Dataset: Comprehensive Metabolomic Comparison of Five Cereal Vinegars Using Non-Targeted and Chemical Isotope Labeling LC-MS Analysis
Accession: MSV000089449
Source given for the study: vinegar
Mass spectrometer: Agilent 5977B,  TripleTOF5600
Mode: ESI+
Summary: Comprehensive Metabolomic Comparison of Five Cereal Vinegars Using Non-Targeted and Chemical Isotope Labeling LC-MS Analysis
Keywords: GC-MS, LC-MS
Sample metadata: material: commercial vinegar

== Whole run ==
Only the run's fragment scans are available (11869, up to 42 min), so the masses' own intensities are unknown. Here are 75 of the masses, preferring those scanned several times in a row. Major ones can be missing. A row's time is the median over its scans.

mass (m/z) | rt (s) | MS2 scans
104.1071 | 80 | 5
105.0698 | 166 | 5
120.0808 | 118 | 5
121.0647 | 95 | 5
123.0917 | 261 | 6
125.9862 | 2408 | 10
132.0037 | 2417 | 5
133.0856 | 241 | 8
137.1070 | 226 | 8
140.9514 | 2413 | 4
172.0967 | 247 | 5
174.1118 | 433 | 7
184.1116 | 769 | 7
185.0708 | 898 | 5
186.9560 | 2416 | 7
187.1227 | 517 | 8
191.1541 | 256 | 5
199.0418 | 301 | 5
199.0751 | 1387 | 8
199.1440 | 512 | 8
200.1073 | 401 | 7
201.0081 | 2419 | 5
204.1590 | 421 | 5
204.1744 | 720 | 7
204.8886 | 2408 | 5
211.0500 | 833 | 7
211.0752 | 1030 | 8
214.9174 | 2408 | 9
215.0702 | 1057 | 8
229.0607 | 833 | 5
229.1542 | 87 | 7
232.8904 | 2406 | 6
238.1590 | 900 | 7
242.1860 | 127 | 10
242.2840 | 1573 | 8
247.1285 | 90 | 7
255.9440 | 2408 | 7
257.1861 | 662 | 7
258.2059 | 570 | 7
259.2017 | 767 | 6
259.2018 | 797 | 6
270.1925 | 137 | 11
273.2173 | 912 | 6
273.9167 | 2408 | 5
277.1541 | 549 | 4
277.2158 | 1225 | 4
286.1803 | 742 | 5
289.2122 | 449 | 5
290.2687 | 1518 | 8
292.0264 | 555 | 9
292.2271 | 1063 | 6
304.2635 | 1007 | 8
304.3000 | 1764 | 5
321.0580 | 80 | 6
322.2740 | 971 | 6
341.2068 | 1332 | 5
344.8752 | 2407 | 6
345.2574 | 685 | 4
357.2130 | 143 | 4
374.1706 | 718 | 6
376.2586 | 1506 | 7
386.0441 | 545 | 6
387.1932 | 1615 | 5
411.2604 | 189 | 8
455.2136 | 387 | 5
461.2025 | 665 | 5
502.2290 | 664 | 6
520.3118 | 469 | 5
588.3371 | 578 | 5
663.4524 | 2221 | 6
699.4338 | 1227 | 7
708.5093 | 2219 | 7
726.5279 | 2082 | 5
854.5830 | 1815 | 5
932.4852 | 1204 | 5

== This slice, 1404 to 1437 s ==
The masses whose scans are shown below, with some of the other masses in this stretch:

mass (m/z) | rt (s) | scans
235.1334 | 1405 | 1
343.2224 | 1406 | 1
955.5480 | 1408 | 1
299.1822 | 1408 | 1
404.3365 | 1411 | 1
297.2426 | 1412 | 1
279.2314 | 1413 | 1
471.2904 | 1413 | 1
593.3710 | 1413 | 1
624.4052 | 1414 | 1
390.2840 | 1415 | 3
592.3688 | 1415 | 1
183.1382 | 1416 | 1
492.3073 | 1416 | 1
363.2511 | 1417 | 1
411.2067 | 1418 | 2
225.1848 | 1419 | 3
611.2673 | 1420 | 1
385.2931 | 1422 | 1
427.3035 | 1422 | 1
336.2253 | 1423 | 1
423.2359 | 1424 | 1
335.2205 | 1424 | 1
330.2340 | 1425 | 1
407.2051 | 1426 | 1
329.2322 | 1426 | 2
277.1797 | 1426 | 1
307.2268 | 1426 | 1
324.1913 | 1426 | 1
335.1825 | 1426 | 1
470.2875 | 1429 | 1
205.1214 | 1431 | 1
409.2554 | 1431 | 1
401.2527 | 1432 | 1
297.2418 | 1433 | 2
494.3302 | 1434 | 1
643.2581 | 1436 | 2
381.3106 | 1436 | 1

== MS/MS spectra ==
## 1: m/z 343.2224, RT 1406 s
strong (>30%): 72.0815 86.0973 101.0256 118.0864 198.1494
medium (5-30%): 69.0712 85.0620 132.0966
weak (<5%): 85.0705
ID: Ion C17H31N2O5+, likely [M+H]+ of C17H30N2O5; structure open. Likely class: Carboxylic acids and derivatives.
Fragment ions:
  198.1494 = C11H20NO2+ (C6H11NO3 lost)
  118.0864 = C5H12NO2+
  86.0973 = C5H12N+
  72.0815 = C4H10N+
  69.0712 = C5H9+

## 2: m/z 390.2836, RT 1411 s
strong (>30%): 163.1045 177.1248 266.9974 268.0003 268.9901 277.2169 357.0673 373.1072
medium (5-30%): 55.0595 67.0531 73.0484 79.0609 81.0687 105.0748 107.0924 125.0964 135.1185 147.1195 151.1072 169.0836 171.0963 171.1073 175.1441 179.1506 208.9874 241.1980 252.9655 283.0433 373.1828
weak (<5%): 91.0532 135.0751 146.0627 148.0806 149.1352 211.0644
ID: Ion formula probably C20H40NO6+. Much of the strong signal is not assigned to this ion.

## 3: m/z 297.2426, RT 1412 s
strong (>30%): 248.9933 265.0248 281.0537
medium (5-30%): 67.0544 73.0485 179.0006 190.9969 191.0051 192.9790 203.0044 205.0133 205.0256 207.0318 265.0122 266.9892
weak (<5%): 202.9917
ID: Likely siloxane background ion.

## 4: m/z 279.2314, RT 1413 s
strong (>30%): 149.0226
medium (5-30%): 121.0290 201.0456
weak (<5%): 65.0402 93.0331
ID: Ion formula probably C18H31O2+. Possibly formed in the source. Much of the strong signal is not assigned to this ion.

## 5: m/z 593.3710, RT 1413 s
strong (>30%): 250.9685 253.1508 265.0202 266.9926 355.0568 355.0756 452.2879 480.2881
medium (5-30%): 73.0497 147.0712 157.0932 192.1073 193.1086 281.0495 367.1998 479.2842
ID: The ion is C30H50N5O7+. Likely class: Peptidomimetics. The selected precursor is its M+1 isotope peak.

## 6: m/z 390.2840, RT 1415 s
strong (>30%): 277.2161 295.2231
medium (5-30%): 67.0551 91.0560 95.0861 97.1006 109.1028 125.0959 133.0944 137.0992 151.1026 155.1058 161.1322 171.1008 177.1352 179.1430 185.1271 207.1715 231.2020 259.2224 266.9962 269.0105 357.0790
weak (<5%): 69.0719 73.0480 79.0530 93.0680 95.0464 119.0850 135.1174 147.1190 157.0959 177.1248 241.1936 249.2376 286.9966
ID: Ion C20H40NO6+, likely [M+NH4]+ of C20H36O6; structure open. Likely class: Fatty Acyls.
Fragment ions:
  277.2161 = C18H29O2+
  241.1936 = C18H25+
  179.1430 = C12H19O+
  171.1008 = C9H15O3+
  161.1322 = C12H17+
  155.1058 = C9H15O2+
  135.1174 = C10H15+
  125.0959 = C8H13O+
  97.1006 = C7H13+
  95.0861 = C7H11+
  67.0551 = C5H7+

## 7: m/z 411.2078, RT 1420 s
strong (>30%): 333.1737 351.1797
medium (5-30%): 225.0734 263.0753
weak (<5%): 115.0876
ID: Ranked ion formulas (unconfirmed): C24H31N2O2S+, score 0.18.

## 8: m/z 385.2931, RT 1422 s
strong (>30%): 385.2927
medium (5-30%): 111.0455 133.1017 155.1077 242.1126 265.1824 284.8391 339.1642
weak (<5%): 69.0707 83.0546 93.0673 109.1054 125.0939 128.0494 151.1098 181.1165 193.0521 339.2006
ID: Fragments with one fitting formula: 155.1077 C9H15O2+, 133.1017 C10H13+, 128.0494 C9H6N+, 69.0707 C5H9+.

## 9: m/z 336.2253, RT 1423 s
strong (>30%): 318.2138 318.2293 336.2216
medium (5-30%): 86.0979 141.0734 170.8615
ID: Ion formula probably C20H31O4+. The selected precursor is its M+1 isotope peak.

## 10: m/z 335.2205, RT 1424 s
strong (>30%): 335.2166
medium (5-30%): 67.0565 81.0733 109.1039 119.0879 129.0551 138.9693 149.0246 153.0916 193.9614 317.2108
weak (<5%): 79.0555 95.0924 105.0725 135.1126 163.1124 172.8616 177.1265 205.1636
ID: Precursor loses H2O to 317.2108. Fragments with one fitting formula: 79.0555 C6H7+.

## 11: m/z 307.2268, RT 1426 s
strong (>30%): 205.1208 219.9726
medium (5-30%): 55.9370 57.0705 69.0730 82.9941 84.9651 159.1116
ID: Ion formula probably C19H31O3+.

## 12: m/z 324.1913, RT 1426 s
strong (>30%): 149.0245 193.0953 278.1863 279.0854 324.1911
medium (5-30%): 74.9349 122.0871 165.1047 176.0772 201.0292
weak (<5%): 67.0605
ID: Ranked ion formulas (unconfirmed): C14H31NO5P+, score 0.17. Precursor loses CH2O2 to 278.1863.

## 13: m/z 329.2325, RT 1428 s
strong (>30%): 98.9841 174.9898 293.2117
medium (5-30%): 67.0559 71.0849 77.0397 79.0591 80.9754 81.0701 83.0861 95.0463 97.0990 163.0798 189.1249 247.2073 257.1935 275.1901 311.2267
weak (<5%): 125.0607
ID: The ion is C18H33O5+. This scan alone may not settle the call. Much of the strong signal is not assigned to this ion.

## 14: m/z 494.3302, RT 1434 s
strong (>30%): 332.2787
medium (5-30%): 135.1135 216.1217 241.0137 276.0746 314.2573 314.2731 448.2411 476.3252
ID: A weak lead: HexCer 18:0;O3, C24H47NO9, [M+H]+.
Fragment ions:
  476.3252 = C24H46NO8+ (H2O lost)
  332.2787 = C18H38NO4+ (C6H10O5 lost)
  216.1217 = C10H18NO4+

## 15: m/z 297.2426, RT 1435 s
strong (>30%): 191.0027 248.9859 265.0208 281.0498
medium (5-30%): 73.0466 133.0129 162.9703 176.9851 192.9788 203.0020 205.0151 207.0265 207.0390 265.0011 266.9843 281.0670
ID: Likely siloxane background ion.

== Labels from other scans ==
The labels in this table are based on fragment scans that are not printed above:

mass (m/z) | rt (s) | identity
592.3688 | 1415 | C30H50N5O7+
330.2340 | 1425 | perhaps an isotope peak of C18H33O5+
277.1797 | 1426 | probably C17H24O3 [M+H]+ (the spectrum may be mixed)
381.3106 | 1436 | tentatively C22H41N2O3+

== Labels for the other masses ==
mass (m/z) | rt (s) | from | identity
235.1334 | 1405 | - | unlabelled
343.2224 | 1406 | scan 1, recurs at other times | probably C17H30N2O5 [M+H]+ (perhaps background, or a peak's tail)
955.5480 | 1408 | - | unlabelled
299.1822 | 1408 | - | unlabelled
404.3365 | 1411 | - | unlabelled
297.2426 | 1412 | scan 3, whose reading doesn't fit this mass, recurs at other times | unlabelled (perhaps background, or a peak's tail)
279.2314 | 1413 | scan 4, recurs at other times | tentatively C18H31O2+ (the spectrum may be mixed) (perhaps background, or a peak's tail)
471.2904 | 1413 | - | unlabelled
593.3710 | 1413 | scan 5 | perhaps an isotope peak of C30H50N5O7+
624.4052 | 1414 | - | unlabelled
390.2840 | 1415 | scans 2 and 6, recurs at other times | probably C20H36O6 [M+NH4]+ (perhaps background, or a peak's tail)
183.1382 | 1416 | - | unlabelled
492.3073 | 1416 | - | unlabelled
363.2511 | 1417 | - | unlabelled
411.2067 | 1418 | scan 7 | unlabelled
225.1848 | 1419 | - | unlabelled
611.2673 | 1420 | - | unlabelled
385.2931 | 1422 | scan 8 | unlabelled
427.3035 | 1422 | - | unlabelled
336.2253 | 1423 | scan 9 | perhaps an isotope peak of C20H31O4+
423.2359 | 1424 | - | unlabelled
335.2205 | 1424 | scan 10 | unlabelled
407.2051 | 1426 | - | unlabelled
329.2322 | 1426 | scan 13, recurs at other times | probably C18H33O5+ (the spectrum may be mixed) (perhaps background, or a peak's tail)
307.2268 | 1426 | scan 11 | tentatively C19H31O3+
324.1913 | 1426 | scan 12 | unlabelled
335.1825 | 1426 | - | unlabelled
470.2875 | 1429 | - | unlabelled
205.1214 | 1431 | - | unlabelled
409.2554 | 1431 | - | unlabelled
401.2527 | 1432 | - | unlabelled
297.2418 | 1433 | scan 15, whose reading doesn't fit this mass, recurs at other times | unlabelled (perhaps background, or a peak's tail)
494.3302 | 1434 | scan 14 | tentatively HexCer 18:0;O3, C24H47NO9 [M+H]+
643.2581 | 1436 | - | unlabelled